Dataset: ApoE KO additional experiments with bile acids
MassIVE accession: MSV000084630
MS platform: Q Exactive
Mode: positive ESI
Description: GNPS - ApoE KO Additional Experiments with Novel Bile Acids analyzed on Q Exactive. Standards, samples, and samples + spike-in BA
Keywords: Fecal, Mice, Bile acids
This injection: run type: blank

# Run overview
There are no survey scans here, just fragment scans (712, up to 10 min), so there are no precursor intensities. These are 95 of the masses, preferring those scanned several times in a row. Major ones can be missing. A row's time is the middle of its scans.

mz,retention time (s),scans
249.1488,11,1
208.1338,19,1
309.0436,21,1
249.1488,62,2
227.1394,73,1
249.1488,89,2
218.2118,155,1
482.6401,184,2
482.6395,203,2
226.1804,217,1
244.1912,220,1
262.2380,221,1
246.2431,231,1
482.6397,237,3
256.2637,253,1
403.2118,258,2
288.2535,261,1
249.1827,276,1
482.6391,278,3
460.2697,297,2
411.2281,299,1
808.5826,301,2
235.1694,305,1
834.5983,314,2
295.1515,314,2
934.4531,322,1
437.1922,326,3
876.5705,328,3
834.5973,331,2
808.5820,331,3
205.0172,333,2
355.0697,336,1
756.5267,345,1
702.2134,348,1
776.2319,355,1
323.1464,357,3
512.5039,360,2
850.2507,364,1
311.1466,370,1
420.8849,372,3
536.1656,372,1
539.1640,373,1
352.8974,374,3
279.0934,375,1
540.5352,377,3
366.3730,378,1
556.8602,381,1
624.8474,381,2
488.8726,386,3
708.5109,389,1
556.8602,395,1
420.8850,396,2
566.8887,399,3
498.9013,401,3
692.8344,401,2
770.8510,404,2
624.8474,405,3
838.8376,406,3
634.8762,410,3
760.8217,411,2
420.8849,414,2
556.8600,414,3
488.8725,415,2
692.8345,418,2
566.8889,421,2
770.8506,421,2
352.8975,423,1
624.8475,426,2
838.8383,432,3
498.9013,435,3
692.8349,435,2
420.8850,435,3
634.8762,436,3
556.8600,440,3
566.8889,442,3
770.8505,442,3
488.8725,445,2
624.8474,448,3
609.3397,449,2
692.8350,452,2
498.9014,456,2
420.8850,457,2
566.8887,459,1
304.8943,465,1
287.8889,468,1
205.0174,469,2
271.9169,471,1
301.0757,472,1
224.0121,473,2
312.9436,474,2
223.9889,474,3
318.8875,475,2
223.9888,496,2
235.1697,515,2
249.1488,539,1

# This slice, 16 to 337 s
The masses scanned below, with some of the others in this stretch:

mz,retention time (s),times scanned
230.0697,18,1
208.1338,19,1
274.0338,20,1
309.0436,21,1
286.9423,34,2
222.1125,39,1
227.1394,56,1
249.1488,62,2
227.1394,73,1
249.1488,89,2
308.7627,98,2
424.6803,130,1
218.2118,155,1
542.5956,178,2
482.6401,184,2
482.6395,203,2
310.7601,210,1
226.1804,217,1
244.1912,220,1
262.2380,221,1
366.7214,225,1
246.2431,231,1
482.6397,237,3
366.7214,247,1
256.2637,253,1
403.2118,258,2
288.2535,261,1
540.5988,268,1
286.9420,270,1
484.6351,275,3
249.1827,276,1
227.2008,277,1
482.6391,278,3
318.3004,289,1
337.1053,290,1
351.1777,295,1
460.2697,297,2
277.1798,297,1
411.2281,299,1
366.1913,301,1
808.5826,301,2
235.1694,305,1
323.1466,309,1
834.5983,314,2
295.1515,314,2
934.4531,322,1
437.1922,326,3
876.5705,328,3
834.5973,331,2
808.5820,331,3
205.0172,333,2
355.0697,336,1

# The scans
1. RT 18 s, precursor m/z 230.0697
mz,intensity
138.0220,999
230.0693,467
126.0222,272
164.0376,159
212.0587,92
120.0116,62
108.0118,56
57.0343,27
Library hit: TES; C6H15NO6S; [M+H]+; O=S(=O)(O)CCNC(CO)(CO)CO. A positional isomer or stereoisomer could give the same spectrum.
Peak assignments: 230.0693 C6H16NO6S+ precursor; 212.0587 C6H14NO5S+ loss of H2O; 164.0376 C5H10NO3S+; 138.0220 C3H8NO3S+ loss of C3H8O3; 126.0222 C2H8NO3S+; 120.0116 C3H6NO2S+; 108.0118 C2H6NO2S+; 57.0343 C3H5O+

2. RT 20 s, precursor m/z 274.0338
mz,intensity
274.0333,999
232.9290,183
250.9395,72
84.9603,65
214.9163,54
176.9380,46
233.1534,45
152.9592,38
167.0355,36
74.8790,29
Comes out with scan 1, and the two masses fit one molecule, C6H15NO6S, as [M+H]+ there and [M+2Na-H]+ here. Going by this scan only: Likely inorganic or metal-containing ion. (p = 0.65)

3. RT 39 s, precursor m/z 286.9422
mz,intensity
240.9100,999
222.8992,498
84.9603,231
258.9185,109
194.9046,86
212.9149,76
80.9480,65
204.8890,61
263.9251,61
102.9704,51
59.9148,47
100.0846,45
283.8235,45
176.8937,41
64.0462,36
Likely inorganic or metal-containing ion. (p = 0.80)

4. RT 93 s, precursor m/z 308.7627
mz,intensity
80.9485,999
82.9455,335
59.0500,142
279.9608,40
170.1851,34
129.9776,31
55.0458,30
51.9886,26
Likely inorganic or metal-containing ion. (p = 0.80)

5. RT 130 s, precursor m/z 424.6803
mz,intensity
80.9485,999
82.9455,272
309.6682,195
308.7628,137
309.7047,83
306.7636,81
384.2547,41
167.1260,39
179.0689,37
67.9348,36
Likely inorganic or metal-containing ion. (p = 0.80)

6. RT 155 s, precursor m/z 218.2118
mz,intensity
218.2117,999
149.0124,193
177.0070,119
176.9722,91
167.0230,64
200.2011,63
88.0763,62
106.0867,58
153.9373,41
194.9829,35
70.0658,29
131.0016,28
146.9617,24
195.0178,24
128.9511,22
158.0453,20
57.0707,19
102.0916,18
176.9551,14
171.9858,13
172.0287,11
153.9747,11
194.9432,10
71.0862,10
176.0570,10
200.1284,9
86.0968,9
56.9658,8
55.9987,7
Ion formula C12H28NO2+; adduct and structure open.

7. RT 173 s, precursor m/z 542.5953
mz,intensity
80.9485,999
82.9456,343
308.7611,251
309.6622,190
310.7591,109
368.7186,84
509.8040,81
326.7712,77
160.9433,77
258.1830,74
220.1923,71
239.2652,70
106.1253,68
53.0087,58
Likely inorganic or metal-containing ion. (p = 0.80)

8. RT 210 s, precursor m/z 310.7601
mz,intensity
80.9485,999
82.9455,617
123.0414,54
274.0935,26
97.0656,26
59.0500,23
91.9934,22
Likely inorganic or metal-containing ion. (p = 0.80)

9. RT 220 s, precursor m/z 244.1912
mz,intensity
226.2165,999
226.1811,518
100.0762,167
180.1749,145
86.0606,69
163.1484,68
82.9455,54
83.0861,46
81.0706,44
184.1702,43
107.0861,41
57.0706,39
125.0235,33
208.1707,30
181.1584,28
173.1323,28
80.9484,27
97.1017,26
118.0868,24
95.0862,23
Likely formula C13H25NO3 ([M+H]+, ion C13H26NO3+).

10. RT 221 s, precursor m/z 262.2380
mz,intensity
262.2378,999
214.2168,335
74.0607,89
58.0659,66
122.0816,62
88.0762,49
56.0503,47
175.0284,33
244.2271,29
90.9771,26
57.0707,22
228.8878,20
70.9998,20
[M+H]+ of C14H31NO3; a weak lead is N,N-bis(2-hydroxyethyl)decan-1-amine oxide, CCCCCCCCCC[N+]([O-])(CCO)CCO or something close to it. (p = 0.64).
Peak assignments: 262.2378 C14H32NO3+ precursor; 244.2271 C14H30NO2+ loss of H2O; 214.2168 C13H28NO+ loss of CH4O2; 122.0816 C4H12NO3+; 88.0762 C4H10NO+; 74.0607 C3H8NO+; 58.0659 C3H8N+; 57.0707 C4H9+; 56.0503 C3H6N+

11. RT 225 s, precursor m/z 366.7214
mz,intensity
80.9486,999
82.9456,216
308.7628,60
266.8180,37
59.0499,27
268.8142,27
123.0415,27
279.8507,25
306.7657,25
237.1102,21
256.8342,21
Likely inorganic or metal-containing ion. (p = 0.80)

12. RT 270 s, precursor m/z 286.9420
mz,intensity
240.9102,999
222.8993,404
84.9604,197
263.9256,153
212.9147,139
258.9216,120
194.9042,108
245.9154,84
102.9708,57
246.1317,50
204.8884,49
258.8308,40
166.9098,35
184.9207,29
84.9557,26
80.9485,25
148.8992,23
Likely inorganic or metal-containing ion. (p = 0.80)

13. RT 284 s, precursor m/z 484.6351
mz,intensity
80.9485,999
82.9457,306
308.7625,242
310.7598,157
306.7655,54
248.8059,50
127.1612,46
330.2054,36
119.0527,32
Likely inorganic or metal-containing ion. (p = 0.80)

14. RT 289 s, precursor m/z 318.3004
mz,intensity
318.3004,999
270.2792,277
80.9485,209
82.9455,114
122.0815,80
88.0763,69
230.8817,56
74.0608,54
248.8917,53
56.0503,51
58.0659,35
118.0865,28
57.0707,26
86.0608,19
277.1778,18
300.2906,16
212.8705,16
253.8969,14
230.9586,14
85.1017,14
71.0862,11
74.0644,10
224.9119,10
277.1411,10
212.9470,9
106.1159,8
Best ion formula, uncertain: C18H40NO3+. (p = 0.84).
Peak assignments: 318.3004 C18H40NO3+ precursor; 300.2906 C18H38NO2+ loss of H2O; 270.2792 C17H36NO+ loss of CH4O2; 122.0815 C4H12NO3+; 118.0865 C5H12NO2+; 88.0763 C4H10NO+; 86.0608 C4H8NO+; 85.1017 C6H13+; 74.0608 C3H8NO+; 71.0862 C5H11+; 58.0659 C3H8N+; 57.0707 C4H9+; 56.0503 C3H6N+

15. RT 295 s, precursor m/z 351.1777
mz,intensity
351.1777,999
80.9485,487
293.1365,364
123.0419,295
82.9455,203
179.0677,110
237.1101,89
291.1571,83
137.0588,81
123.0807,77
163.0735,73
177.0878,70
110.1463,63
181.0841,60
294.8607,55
Best ion formula, uncertain: C17H28NaO6+. (p = 0.67).
Peak assignments: 351.1777 C17H28NaO6+ precursor; 293.1365 C14H22NaO5+ loss of C3H6O; 291.1571 C15H24NaO4+ loss of C2H4O2; 237.1101 C11H18NaO4+; 181.0841 C8H14NaO3+; 179.0677 C8H12NaO3+; 163.0735 C8H12NaO2+; 123.0807 C8H11O+; 123.0419 C5H8NaO2+

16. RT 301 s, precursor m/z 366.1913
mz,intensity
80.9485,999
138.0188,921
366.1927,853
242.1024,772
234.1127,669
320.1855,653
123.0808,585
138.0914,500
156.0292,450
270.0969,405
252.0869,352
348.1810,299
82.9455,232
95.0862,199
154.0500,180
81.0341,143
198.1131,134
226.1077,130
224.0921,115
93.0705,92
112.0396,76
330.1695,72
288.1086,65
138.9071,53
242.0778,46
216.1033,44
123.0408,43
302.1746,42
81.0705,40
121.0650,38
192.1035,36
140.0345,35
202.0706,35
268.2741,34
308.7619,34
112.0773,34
Likely formula C19H27NO6 ([M+H]+, ion C19H28NO6+). (p = 0.89).
Structure candidates for C19H27NO6 [M+H]+, most likely first: Harzianic acid, CCCC=CC=CC(O)=C1C(=O)C(CC(O)(C(=O)O)C(C)C)N(C)C1=O: 38%; CCCC=CC=CC(O)=C1C(=O)NC(CC(O)(C(=O)O)C(C)CC)C1=O (in silico): 5%; not listed: 57%
Peak assignments: 366.1927 C19H28NO6+ precursor; 348.1810 C19H26NO5+ loss of H2O; 252.0869 C12H14NO5+; 242.1024 C11H16NO5+; 234.1127 C13H16NO3+; 226.1077 C11H16NO4+; 224.0921 C11H14NO4+; 216.1033 C13H14NO2+; 198.1131 C10H16NO3+; 156.0292 C6H6NO4+; 154.0500 C7H8NO3+; 138.0914 C8H12NO+; 138.0188 C6H4NO3+; 123.0808 C8H11O+; 112.0396 C5H6NO2+; 95.0862 C7H11+; 93.0705 C7H9+; 81.0341 C5H5O+

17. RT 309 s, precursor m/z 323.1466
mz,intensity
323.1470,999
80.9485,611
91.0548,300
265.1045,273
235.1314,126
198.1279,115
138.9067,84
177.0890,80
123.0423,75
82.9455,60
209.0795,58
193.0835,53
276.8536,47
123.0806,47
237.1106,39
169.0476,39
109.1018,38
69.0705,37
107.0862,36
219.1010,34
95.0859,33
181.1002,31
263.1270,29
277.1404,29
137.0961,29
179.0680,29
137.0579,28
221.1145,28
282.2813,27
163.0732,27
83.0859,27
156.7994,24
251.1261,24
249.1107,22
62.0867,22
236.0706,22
Likely formula C15H24O6 ([M+Na]+, ion C15H24NaO6+). (p = 0.75).
Peak assignments: 323.1470 C15H24NaO6+ precursor; 265.1045 C12H18NaO5+ loss of C3H6O; 263.1270 C13H20NaO4+ loss of C2H4O2; 237.1106 C11H18NaO4+ loss of C4H6O2; 235.1314 C12H20NaO3+ loss of C3H4O3; 221.1145 C11H18NaO3+; 209.0795 C9H14NaO4+; 193.0835 C9H14NaO3+; 179.0680 C8H12NaO3+; 177.0890 C9H14NaO2+; 169.0476 C6H10NaO4+; 163.0732 C8H12NaO2+; 137.0961 C9H13O+; 137.0579 C6H10NaO2+; 123.0806 C8H11O+; 123.0423 C5H8NaO2+; 109.1018 C8H13+; 107.0862 C8H11+; 95.0859 C7H11+; 91.0548 C7H7+; 83.0859 C6H11+; 69.0705 C5H9+

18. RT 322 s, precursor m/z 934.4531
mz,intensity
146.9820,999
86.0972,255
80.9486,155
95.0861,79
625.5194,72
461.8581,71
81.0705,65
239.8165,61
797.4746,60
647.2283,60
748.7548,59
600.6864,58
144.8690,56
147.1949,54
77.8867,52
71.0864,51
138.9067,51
Fragments with one fitting formula: 95.0861 C7H11+, 81.0705 C6H9+.

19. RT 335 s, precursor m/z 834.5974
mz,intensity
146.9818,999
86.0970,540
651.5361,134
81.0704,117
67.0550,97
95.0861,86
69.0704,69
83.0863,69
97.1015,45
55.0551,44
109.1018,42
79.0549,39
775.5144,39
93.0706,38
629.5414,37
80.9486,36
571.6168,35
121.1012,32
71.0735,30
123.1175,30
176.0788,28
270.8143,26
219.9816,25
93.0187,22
Likely formula C46H86NO8P ([M+Na]+, ion C46H86NNaO8P+). (p = 0.81).
Peak assignments: 651.5361 C43H71O4+; 146.9818 C2H5NaO4P+; 109.1018 C8H13+; 97.1015 C7H13+; 95.0861 C7H11+; 86.0970 C5H12N+; 83.0863 C6H11+; 81.0704 C6H9+; 69.0704 C5H9+; 67.0550 C5H7+; 55.0551 C4H7+

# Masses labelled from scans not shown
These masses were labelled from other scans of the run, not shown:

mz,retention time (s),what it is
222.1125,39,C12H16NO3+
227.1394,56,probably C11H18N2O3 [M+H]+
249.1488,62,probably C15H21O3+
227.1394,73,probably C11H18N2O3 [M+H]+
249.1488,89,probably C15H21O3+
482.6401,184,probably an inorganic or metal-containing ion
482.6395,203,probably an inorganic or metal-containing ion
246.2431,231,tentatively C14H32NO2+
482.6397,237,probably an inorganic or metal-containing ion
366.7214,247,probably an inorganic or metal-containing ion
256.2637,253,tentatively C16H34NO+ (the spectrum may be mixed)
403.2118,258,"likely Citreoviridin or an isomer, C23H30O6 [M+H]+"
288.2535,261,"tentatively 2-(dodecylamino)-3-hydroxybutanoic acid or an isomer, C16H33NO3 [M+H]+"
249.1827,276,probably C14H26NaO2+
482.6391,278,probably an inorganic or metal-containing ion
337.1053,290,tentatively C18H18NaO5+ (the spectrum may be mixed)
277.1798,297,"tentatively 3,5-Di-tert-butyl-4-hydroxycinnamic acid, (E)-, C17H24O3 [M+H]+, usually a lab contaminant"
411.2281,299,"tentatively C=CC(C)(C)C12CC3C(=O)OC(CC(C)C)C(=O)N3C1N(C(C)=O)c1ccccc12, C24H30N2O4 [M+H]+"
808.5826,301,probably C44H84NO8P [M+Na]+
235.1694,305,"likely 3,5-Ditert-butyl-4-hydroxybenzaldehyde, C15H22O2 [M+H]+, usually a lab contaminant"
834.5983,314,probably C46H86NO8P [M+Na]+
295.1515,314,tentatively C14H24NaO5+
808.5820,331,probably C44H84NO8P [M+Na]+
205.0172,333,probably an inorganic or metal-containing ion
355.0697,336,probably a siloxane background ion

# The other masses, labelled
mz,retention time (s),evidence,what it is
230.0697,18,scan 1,"putatively TES, C6H15NO6S [M+H]+, usually a lab contaminant"
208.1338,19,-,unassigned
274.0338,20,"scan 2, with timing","probably [M+2Na-H]+ of the molecule that gives 230.0697 (putatively TES), usually a lab contaminant"
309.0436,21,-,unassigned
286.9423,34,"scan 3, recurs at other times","probably an inorganic or metal-containing ion (perhaps background, or a peak's tail)"
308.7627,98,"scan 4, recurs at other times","probably an inorganic or metal-containing ion (perhaps background, or a peak's tail)"
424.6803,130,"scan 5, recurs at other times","probably an inorganic or metal-containing ion (perhaps background, or a peak's tail)"
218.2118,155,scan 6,probably C12H28NO2+
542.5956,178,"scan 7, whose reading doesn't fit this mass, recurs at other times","unassigned (perhaps background, or a peak's tail)"
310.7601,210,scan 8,probably an inorganic or metal-containing ion
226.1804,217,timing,probably [M+H-H2O]+ of the molecule that gives 244.1912 (C13H25NO3)
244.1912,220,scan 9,probably C13H25NO3 [M+H]+
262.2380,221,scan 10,"tentatively N,N-bis(2-hydroxyethyl)decan-1-amine oxide or an isomer, C14H31NO3 [M+H]+, usually a lab contaminant"
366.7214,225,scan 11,probably an inorganic or metal-containing ion
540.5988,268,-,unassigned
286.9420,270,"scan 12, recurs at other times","probably an inorganic or metal-containing ion (perhaps background, or a peak's tail)"
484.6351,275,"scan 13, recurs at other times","probably an inorganic or metal-containing ion (perhaps background, or a peak's tail)"
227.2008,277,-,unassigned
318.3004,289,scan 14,tentatively C18H40NO3+
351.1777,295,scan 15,tentatively C17H28NaO6+
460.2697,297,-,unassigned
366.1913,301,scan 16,probably C19H27NO6 [M+H]+
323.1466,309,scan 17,probably C15H24O6 [M+Na]+
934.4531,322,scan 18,unassigned
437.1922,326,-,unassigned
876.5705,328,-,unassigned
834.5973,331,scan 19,probably C46H86NO8P [M+Na]+

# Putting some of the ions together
- At 18 s, 2 masses probably come from one molecule, putatively TES (C6H15NO6S), usually a lab contaminant: 230.0697 [M+H]+ and 274.0338 [M+2Na-H]+.
- At 220 s, 2 masses probably come from one molecule, C13H25NO3: 244.1912 [M+H]+ and 226.1804 [M+H-H2O]+.